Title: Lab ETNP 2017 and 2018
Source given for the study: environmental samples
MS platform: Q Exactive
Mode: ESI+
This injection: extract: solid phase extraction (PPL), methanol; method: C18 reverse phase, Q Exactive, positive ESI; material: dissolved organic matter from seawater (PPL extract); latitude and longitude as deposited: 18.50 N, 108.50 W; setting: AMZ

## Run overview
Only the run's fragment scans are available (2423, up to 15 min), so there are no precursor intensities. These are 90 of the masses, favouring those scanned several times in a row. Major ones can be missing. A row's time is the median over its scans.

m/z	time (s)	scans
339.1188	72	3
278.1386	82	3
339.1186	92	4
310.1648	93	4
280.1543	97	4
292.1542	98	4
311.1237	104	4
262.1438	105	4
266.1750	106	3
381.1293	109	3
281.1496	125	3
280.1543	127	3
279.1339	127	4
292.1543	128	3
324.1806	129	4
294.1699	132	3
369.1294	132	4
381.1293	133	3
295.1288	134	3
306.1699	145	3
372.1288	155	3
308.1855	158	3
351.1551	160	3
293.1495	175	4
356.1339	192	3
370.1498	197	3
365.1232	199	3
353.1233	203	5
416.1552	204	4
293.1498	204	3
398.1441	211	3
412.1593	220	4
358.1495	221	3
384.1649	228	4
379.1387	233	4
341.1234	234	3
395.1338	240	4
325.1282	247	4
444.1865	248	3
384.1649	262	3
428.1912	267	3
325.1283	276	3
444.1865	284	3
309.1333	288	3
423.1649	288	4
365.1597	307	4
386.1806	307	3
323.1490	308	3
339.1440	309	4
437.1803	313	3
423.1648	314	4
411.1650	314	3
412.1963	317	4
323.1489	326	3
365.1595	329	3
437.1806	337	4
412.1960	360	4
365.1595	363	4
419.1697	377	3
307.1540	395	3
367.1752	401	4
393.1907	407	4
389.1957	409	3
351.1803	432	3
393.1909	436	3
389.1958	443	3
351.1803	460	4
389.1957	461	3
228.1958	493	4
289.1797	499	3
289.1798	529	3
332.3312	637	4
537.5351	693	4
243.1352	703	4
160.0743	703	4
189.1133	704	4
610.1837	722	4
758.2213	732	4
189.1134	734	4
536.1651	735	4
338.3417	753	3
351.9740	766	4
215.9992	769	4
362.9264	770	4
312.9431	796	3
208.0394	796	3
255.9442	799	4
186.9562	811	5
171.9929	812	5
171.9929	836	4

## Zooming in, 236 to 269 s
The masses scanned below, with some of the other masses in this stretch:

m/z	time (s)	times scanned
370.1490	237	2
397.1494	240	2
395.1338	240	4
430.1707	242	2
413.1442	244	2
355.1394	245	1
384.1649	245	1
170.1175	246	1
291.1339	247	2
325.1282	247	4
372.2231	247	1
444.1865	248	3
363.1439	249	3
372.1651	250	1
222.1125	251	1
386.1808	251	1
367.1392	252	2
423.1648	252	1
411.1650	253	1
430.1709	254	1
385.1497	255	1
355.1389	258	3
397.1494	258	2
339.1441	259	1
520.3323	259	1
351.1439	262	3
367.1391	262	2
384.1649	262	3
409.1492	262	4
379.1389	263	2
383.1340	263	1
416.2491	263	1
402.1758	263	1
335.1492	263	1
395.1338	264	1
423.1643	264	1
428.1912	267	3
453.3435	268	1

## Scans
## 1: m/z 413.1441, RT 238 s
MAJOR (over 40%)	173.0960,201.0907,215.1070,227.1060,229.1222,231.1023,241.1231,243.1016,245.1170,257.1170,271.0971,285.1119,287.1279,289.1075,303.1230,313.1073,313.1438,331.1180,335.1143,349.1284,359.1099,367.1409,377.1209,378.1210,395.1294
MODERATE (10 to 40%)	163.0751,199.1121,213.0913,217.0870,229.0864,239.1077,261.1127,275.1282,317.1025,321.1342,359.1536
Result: Ion C19H25O10+, likely [M+H]+ of C19H24O10; structure open. Estimated probability 0.96.
Peak formulas, by exact mass:
  349.1284 = C18H21O7+ (loss of CH2O2 + H2O)
  331.1180 = C18H19O6+
  321.1342 = C17H21O6+ (loss of C2H4O4)
  317.1025 = C17H17O6+
  313.1073 = C18H17O5+
  303.1230 = C17H19O5+ (loss of C2H6O5)
  289.1075 = C16H17O5+ (loss of C3H8O5)
  287.1279 = C17H19O4+ (loss of C2H6O6)
  285.1119 = C17H17O4+
  275.1282 = C16H19O4+ (loss of C3H6O6)
  271.0971 = C16H15O4+
  261.1127 = C15H17O4+ (loss of C4H8O6)
  257.1170 = C16H17O3+ (loss of C3H8O7)
  245.1170 = C15H17O3+ (loss of C4H8O7)
  243.1016 = C15H15O3+ (loss of C4H10O7)
  241.1231 = C16H17O2+ (loss of C3H8O8)
  239.1077 = C16H15O2+
  231.1023 = C14H15O3+ (loss of C5H10O7)
  229.1222 = C15H17O2+ (loss of C4H8O8)
  229.0864 = C14H13O3+ (loss of C5H12O7)
  227.1060 = C15H15O2+ (loss of C4H10O8)
  217.0870 = C13H13O3+ (loss of C6H12O7)
  215.1070 = C14H15O2+ (loss of C5H10O8)
  213.0913 = C14H13O2+
  201.0907 = C13H13O2+
  199.1121 = C14H15O+
  173.0960 = C12H13O+
  163.0751 = C10H11O2+

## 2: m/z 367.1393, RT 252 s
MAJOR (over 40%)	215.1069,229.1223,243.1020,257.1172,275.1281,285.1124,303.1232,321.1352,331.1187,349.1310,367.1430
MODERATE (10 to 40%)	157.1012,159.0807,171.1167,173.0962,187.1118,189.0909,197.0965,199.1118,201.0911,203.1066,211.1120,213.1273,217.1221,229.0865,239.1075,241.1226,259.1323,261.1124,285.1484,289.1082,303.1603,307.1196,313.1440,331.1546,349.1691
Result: Neutral losses: 2 H2O to 331.1187, CH2O2 + H2O to 303.1232. By mass alone: 171.1167 C13H15+, 157.1012 C12H13+. No confident formula. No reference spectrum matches.

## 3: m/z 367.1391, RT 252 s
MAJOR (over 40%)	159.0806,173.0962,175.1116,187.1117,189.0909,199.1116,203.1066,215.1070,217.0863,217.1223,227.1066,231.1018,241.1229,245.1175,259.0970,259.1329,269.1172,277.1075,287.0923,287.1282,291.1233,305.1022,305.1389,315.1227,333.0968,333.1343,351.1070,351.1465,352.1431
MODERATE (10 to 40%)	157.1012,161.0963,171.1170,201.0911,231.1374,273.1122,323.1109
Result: Ion C18H23O8+, likely [M+H]+ of C18H22O8; structure open. This scan alone may not settle the call. Estimated probability 0.84.
Peak formulas, by exact mass:
  351.1070 = C17H19O8+ (loss of CH4)
  333.0968 = C17H17O7+
  305.1389 = C17H21O5+ (loss of CH2O3)
  305.1022 = C16H17O6+ (loss of C2H6O2)
  291.1233 = C16H19O5+ (loss of C2H4O3)
  287.1282 = C17H19O4+ (loss of CH4O4)
  287.0923 = C16H15O5+
  277.1075 = C15H17O5+ (loss of C3H6O3)
  273.1122 = C16H17O4+ (loss of C2H6O4)
  269.1172 = C17H17O3+
  259.1329 = C16H19O3+ (loss of C2H4O5)
  259.0970 = C15H15O4+ (loss of C3H8O4)
  245.1175 = C15H17O3+ (loss of C3H6O5)
  241.1229 = C16H17O2+ (loss of C2H6O6)
  231.1374 = C15H19O2+ (loss of C3H4O6)
  231.1018 = C14H15O3+ (loss of C4H8O5)
  227.1066 = C15H15O2+ (loss of C3H8O6)
  217.1223 = C14H17O2+ (loss of C4H6O6)
  217.0863 = C13H13O3+ (loss of C5H10O5)
  215.1070 = C14H15O2+ (loss of C4H8O6)
  203.1066 = C13H15O2+ (loss of C5H8O6)
  201.0911 = C13H13O2+ (loss of C5H10O6)
  199.1116 = C14H15O+ (loss of C4H8O7)
  189.0909 = C12H13O2+ (loss of C6H10O6)
  187.1117 = C13H15O+ (loss of C5H8O7)
  175.1116 = C12H15O+ (loss of C6H8O7)
  173.0962 = C12H13O+ (loss of C6H10O7)
  171.1170 = C13H15+ (loss of C5H8O8)
  161.0963 = C11H13O+
  159.0806 = C11H11O+
  157.1012 = C12H13+

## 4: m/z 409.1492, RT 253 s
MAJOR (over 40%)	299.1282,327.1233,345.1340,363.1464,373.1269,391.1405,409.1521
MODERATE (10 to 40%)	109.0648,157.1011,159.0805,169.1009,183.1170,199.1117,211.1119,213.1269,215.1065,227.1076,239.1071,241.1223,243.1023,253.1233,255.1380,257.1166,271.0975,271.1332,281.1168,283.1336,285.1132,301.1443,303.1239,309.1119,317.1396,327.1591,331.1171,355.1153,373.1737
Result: Neutral losses: HCl to 373.1737, CH2O2 + H2O to 345.1340. By mass alone: 169.1009 C13H13+, 157.1011 C12H13+, 109.0648 C7H9O+. No confident formula. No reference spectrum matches.

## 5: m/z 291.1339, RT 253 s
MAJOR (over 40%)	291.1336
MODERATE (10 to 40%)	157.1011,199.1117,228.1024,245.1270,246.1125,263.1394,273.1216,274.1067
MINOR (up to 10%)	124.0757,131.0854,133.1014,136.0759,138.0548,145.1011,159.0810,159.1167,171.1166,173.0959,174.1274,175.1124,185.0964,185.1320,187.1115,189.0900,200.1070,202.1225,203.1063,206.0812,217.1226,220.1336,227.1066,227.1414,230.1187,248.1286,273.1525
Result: Ion formula C15H19N2O4+; adduct and structure open. This scan alone may not settle the call. Estimated probability 0.97.
Peak formulas, by exact mass:
  291.1336 = C15H19N2O4+ precursor
  274.1067 = C15H16NO4+ (loss of NH3)
  263.1394 = C14H19N2O3+ (loss of CO)
  248.1286 = C14H18NO3+ (loss of HNCO)
  246.1125 = C14H16NO3+ (loss of CH3NO)
  228.1024 = C14H14NO2+ (loss of CH5NO2)
  220.1336 = C13H18NO2+ (loss of C2HNO2)
  217.1226 = C14H17O2+ (loss of CH2N2O2)
  206.0812 = C11H12NO3+ (loss of C4H7NO)
  203.1063 = C13H15O2+ (loss of C2H4N2O2)
  202.1225 = C13H16NO+ (loss of C2H3NO3)
  200.1070 = C13H14NO+ (loss of C2H5NO3)
  199.1117 = C14H15O+ (loss of CH4N2O3)
  187.1115 = C13H15O+ (loss of C2H4N2O3)
  185.1320 = C14H17+ (loss of CH2N2O4)
  185.0964 = C13H13O+ (loss of C2H6N2O3)
  175.1124 = C12H15O+ (loss of C3H4N2O3)
  174.1274 = C12H16N+ (loss of C3H3NO4)
  173.0959 = C12H13O+ (loss of C3H6N2O3)
  171.1166 = C13H15+ (loss of C2H4N2O4)
  159.1167 = C12H15+ (loss of C3H4N2O4)
  159.0810 = C11H11O+ (loss of C4H8N2O3)
  157.1011 = C12H13+ (loss of C3H6N2O4)
  145.1011 = C11H13+ (loss of C4H6N2O4)
  138.0548 = C7H8NO2+ (loss of C8H11NO2)
  136.0759 = C8H10NO+ (loss of C7H9NO3)
  133.1014 = C10H13+ (loss of C5H6N2O4)
  131.0854 = C10H11+ (loss of C5H8N2O4)
  124.0757 = C7H10NO+ (loss of C8H9NO3)

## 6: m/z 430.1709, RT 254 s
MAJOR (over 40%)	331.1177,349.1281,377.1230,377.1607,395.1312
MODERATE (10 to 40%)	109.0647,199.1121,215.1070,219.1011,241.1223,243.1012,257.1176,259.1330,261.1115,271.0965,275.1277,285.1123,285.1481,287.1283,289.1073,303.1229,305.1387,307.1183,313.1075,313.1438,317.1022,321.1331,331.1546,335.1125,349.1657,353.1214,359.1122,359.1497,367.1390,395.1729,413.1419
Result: Ion C19H28NO10+, likely [M+NH4]+ of C19H24O10; structure open. Estimated probability 0.98.
Peak formulas, by exact mass:
  377.1230 = C19H21O8+ (loss of 2 H2O + NH3)
  367.1390 = C18H23O8+ (loss of CH5NO2)
  359.1122 = C19H19O7+
  349.1281 = C18H21O7+
  335.1125 = C17H19O7+
  331.1177 = C18H19O6+
  321.1331 = C17H21O6+ (loss of C2H7NO4)
  317.1022 = C17H17O6+
  313.1075 = C18H17O5+
  307.1183 = C16H19O6+ (loss of C3H9NO4)
  305.1387 = C17H21O5+ (loss of C2H7NO5)
  303.1229 = C17H19O5+
  289.1073 = C16H17O5+
  287.1283 = C17H19O4+
  285.1481 = C18H21O3+
  285.1123 = C17H17O4+
  275.1277 = C16H19O4+ (loss of C3H9NO6)
  271.0965 = C16H15O4+
  261.1115 = C15H17O4+ (loss of C4H11NO6)
  259.1330 = C16H19O3+ (loss of C3H9NO7)
  257.1176 = C16H17O3+
  241.1223 = C16H17O2+
  219.1011 = C13H15O3+
  215.1070 = C14H15O2+
  199.1121 = C14H15O+
  109.0647 = C7H9O+

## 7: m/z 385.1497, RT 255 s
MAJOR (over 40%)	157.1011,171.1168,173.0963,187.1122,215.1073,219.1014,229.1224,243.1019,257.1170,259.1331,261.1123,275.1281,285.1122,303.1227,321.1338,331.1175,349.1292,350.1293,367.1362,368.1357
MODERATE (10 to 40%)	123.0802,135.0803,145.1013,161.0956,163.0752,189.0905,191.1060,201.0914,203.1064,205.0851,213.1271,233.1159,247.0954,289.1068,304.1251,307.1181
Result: Ion C18H25O9+, likely [M+H]+ of C18H24O9; structure open. Estimated probability 0.82.
Peak formulas, by exact mass:
  349.1292 = C18H21O7+ (loss of 2 H2O)
  331.1175 = C18H19O6+ (loss of 3 H2O)
  321.1338 = C17H21O6+ (loss of CH2O2 + H2O)
  307.1181 = C16H19O6+ (loss of C2H6O3)
  303.1227 = C17H19O5+
  289.1068 = C16H17O5+
  285.1122 = C17H17O4+
  275.1281 = C16H19O4+ (loss of C2H6O5)
  261.1123 = C15H17O4+ (loss of C3H8O5)
  259.1331 = C16H19O3+ (loss of C2H6O6)
  257.1170 = C16H17O3+
  243.1019 = C15H15O3+
  229.1224 = C15H17O2+ (loss of C3H8O7)
  219.1014 = C13H15O3+ (loss of C5H10O6)
  215.1073 = C14H15O2+ (loss of C4H10O7)
  213.1271 = C15H17O+ (loss of C3H8O8)
  205.0851 = C12H13O3+ (loss of C6H12O6)
  203.1064 = C13H15O2+ (loss of C5H10O7)
  201.0914 = C13H13O2+ (loss of C5H12O7)
  191.1060 = C12H15O2+ (loss of C6H10O7)
  189.0905 = C12H13O2+ (loss of C6H12O7)
  187.1122 = C13H15O+ (loss of C5H10O8)
  173.0963 = C12H13O+
  171.1168 = C13H15+
  163.0752 = C10H11O2+
  161.0956 = C11H13O+
  157.1011 = C12H13+
  145.1013 = C11H13+
  135.0803 = C9H11O+
  123.0802 = C8H11O+

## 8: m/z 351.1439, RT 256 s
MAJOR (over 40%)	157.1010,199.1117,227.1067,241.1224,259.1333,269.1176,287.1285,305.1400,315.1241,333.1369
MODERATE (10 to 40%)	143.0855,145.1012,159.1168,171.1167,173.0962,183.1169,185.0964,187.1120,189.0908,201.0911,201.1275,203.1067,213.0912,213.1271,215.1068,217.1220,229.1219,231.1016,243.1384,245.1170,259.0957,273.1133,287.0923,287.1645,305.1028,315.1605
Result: Neutral losses: C2H6O to 305.1028, CH2O2 + H2O to 287.1285, C6H10O5 to 189.0908. By mass alone: 171.1167 C13H15+, 159.1168 C12H15+, 157.1010 C12H13+, 145.1012 C11H13+, 143.0855 C11H11+. No confident formula. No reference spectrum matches.

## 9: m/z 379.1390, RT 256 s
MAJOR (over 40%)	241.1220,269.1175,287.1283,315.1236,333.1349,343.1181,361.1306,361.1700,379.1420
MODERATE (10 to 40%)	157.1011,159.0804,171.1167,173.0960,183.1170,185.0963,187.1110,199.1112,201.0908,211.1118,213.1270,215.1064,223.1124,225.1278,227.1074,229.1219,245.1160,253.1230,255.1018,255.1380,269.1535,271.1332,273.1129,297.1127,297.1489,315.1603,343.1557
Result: Neutral losses: 2 H2O to 343.1181, CH2O2 + H2O to 315.1236. By mass alone: 171.1167 C13H15+, 157.1011 C12H13+. No confident formula. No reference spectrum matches.

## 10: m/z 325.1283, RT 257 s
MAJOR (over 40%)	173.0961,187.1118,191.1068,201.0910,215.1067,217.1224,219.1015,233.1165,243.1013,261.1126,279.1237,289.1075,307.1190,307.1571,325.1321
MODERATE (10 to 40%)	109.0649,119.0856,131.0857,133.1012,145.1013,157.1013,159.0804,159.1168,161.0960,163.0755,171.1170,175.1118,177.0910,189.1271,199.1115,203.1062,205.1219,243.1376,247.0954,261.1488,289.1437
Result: Neutral losses: 2 H2O to 289.1075, CH2O2 to 279.1237, CH2O2 + H2O to 261.1126, C6H10O5 to 163.0755. By mass alone: 159.1168 C12H15+, 157.1013 C12H13+, 145.1013 C11H13+, 133.1012 C10H13+, 131.0857 C10H11+, 119.0856 C9H11+, 109.0649 C7H9O+. No confident formula. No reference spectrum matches.

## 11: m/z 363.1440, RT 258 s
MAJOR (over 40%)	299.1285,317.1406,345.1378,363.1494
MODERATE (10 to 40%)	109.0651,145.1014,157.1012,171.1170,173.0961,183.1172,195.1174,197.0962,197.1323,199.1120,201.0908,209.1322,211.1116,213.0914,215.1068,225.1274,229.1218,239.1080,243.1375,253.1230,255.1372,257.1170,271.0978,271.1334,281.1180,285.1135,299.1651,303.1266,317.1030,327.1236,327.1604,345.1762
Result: Neutral losses: 2 H2O to 327.1236, C2H6O to 317.1030, CH2O2 + H2O to 299.1285, C6H10O5 to 201.0908. By mass alone: 171.1170 C13H15+, 157.1012 C12H13+, 145.1014 C11H13+, 109.0651 C7H9O+. No confident formula. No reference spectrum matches.

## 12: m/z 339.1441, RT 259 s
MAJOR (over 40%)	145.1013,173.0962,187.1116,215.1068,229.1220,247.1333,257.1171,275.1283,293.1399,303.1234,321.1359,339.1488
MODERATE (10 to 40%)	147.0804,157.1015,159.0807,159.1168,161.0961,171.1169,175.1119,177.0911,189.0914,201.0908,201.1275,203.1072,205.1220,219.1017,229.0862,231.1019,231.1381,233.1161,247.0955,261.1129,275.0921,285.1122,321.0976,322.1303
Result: Neutral losses: 2 H2O to 303.1234, 3 H2O to 285.1122, CH2O2 + H2O to 275.1283, C6H12O6 to 159.0807. By mass alone: 171.1169 C13H15+, 159.1168 C12H15+, 157.1015 C12H13+, 145.1013 C11H13+. No confident formula. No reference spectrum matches.

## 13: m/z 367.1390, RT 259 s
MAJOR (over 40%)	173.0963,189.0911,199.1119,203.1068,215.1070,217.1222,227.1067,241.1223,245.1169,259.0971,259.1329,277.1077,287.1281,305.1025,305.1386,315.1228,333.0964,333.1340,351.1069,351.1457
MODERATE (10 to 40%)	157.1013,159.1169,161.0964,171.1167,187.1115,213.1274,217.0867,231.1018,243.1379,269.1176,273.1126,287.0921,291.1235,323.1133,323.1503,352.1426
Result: Ion C18H23O8+, likely [M+H]+ of C18H22O8; structure open. This scan alone may not settle the call. Estimated probability 0.83.
Peak formulas, by exact mass:
  351.1069 = C17H19O8+ (loss of CH4)
  333.0964 = C17H17O7+
  323.1133 = C16H19O7+ (loss of C2H4O)
  305.1386 = C17H21O5+ (loss of CH2O3)
  305.1025 = C16H17O6+ (loss of C2H6O2)
  291.1235 = C16H19O5+ (loss of C2H4O3)
  287.1281 = C17H19O4+ (loss of CH4O4)
  287.0921 = C16H15O5+
  277.1077 = C15H17O5+ (loss of C3H6O3)
  273.1126 = C16H17O4+ (loss of C2H6O4)
  269.1176 = C17H17O3+
  259.1329 = C16H19O3+ (loss of C2H4O5)
  259.0971 = C15H15O4+ (loss of C3H8O4)
  245.1169 = C15H17O3+ (loss of C3H6O5)
  243.1379 = C16H19O2+ (loss of C2H4O6)
  241.1223 = C16H17O2+ (loss of C2H6O6)
  231.1018 = C14H15O3+ (loss of C4H8O5)
  227.1067 = C15H15O2+ (loss of C3H8O6)
  217.1222 = C14H17O2+ (loss of C4H6O6)
  217.0867 = C13H13O3+ (loss of C5H10O5)
  215.1070 = C14H15O2+ (loss of C4H8O6)
  213.1274 = C15H17O+ (loss of C3H6O7)
  203.1068 = C13H15O2+ (loss of C5H8O6)
  199.1119 = C14H15O+ (loss of C4H8O7)
  189.0911 = C12H13O2+ (loss of C6H10O6)
  187.1115 = C13H15O+ (loss of C5H8O7)
  173.0963 = C12H13O+ (loss of C6H10O7)
  171.1167 = C13H15+ (loss of C5H8O8)
  161.0964 = C11H13O+
  159.1169 = C12H15+
  157.1013 = C12H13+

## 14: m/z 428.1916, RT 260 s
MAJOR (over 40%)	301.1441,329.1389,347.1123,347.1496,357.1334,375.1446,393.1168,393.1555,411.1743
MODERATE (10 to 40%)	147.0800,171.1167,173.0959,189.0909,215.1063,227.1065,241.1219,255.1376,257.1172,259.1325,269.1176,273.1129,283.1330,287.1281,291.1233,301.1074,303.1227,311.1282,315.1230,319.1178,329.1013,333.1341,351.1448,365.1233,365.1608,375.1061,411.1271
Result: Neutral losses: H2O + NH3 to 393.1555. By mass alone: 171.1167 C13H15+, 147.0800 C10H11O+. No confident formula. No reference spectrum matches.

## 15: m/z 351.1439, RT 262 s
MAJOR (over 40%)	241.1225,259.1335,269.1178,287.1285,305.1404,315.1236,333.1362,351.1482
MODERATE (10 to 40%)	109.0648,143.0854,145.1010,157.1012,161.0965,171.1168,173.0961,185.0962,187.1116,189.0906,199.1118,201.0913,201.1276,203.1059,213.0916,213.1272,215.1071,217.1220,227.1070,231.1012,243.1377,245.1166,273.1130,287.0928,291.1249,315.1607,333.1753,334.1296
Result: Neutral losses: 2 H2O to 315.1236, CH2O2 + H2O to 287.1285, C6H10O5 to 189.0906. By mass alone: 171.1168 C13H15+, 157.1012 C12H13+, 145.1010 C11H13+, 143.0854 C11H11+, 109.0648 C7H9O+. No confident formula. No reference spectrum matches.

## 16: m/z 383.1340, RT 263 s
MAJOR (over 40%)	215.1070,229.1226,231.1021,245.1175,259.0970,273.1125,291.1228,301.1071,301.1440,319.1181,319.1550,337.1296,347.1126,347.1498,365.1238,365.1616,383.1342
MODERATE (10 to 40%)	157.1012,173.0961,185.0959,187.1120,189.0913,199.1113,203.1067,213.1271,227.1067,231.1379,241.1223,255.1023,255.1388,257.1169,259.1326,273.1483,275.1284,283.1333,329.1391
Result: Ion formula C18H23O9+; adduct and structure open. Estimated probability 1.00.
Peak formulas, by exact mass:
  383.1342 = C18H23O9+ precursor
  365.1238 = C18H21O8+ (loss of H2O)
  347.1126 = C18H19O7+ (loss of 2 H2O)
  319.1181 = C17H19O6+ (loss of CH2O2 + H2O)
  301.1071 = C17H17O5+
  291.1228 = C16H19O5+ (loss of C2H4O4)
  275.1284 = C16H19O4+ (loss of C2H4O5)
  273.1125 = C16H17O4+ (loss of C2H6O5)
  259.1326 = C16H19O3+ (loss of C2H4O6)
  259.0970 = C15H15O4+ (loss of C3H8O5)
  257.1169 = C16H17O3+ (loss of C2H6O6)
  255.1023 = C16H15O3+
  245.1175 = C15H17O3+ (loss of C3H6O6)
  241.1223 = C16H17O2+ (loss of C2H6O7)
  231.1379 = C15H19O2+ (loss of C3H4O7)
  231.1021 = C14H15O3+ (loss of C4H8O6)
  229.1226 = C15H17O2+ (loss of C3H6O7)
  227.1067 = C15H15O2+ (loss of C3H8O7)
  215.1070 = C14H15O2+ (loss of C4H8O7)
  213.1271 = C15H17O+ (loss of C3H6O8)
  203.1067 = C13H15O2+ (loss of C5H8O7)
  199.1113 = C14H15O+ (loss of C4H8O8)
  189.0913 = C12H13O2+ (loss of C6H10O7)
  187.1120 = C13H15O+ (loss of C5H8O8)
  185.0959 = C13H13O+ (loss of C5H10O8)
  173.0961 = C12H13O+
  157.1012 = C12H13+

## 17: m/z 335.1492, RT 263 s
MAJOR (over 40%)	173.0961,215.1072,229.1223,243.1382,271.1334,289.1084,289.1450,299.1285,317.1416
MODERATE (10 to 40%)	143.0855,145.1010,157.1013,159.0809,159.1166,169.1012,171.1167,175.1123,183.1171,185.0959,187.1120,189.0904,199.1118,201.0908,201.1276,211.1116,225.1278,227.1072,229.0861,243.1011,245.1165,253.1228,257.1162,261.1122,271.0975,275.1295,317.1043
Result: Neutral losses: 2 H2O to 299.1285, CH2O2 to 289.1450, CH2O2 + H2O to 271.1334, C6H10O5 to 173.0961. By mass alone: 171.1167 C13H15+, 169.1012 C13H13+, 159.1166 C12H15+, 157.1013 C12H13+, 145.1010 C11H13+, 143.0855 C11H11+. No confident formula. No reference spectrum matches.

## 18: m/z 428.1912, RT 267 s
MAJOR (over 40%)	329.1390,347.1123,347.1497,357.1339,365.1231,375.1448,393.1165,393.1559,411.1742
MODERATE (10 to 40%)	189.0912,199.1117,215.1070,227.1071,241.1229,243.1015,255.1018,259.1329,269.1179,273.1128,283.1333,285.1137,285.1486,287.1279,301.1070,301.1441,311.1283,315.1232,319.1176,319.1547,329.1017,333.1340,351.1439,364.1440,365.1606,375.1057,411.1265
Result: Ion C20H30NO9+, likely [M+NH4]+ of C20H26O9; structure open. Estimated probability 0.97.
Peak formulas, by exact mass:
  375.1448 = C20H23O7+ (loss of 2 H2O + NH3)
  365.1606 = C19H25O7+ (loss of CH5NO2)
  365.1231 = C18H21O8+
  357.1339 = C20H21O6+
  351.1439 = C18H23O7+ (loss of C2H7NO2)
  347.1497 = C19H23O6+
  347.1123 = C18H19O7+
  333.1340 = C18H21O6+
  329.1390 = C19H21O5+
  329.1017 = C18H17O6+
  319.1547 = C18H23O5+ (loss of C2H7NO4)
  319.1176 = C17H19O6+
  315.1232 = C18H19O5+
  311.1283 = C19H19O4+
  301.1441 = C18H21O4+
  301.1070 = C17H17O5+
  287.1279 = C17H19O4+
  285.1486 = C18H21O3+
  283.1333 = C18H19O3+
  269.1179 = C17H17O3+
  259.1329 = C16H19O3+ (loss of C4H11NO6)
  227.1071 = C15H15O2+
  215.1070 = C14H15O2+
  199.1117 = C14H15O+
  189.0912 = C12H13O2+

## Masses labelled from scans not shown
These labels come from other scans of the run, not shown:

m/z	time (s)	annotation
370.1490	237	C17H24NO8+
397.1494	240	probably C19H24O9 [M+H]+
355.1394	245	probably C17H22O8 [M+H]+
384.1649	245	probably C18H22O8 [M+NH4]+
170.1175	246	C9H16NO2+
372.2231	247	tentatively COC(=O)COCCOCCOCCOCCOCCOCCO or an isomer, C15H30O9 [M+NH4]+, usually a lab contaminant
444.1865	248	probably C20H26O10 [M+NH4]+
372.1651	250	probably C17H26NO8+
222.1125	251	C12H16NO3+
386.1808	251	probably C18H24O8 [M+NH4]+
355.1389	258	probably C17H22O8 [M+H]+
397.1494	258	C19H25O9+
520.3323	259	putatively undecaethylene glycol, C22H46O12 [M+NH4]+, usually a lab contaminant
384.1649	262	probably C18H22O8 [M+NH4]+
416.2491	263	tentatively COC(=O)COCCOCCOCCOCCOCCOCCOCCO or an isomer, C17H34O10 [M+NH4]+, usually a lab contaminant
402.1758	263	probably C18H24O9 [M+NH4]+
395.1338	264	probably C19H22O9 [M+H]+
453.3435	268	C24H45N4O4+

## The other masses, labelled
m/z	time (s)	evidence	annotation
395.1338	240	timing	probably [M+H-H2O]+ of the molecule that gives 413.1442 (C19H24O10)
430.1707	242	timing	probably [M+NH4]+ of the molecule that gives 413.1442 (C19H24O10)
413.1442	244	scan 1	probably C19H24O10 [M+H]+
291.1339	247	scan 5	probably C15H19N2O4+
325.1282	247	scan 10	unknown
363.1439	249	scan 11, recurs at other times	unknown (perhaps background, or a peak's tail)
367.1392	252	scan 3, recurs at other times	probably C18H22O8 [M+H]+ (perhaps background, or a peak's tail)
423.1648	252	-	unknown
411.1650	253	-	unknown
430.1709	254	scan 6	probably C19H24O10 [M+NH4]+
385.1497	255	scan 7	probably C18H24O9 [M+H]+
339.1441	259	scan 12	unknown
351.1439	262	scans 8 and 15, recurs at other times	unknown (perhaps background, or a peak's tail)
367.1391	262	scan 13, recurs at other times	probably C18H22O8 [M+H]+ (perhaps background, or a peak's tail)
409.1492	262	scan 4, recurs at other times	unknown (perhaps background, or a peak's tail)
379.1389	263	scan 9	unknown
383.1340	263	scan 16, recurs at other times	C18H23O9+ (perhaps background, or a peak's tail)
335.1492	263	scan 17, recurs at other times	unknown (perhaps background, or a peak's tail)
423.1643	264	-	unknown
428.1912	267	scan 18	probably C20H26O9 [M+NH4]+

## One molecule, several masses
- At 244 s, 3 masses probably come from one molecule, C19H24O10: 413.1442 [M+H]+, 430.1707 [M+NH4]+ and 395.1338 [M+H-H2O]+.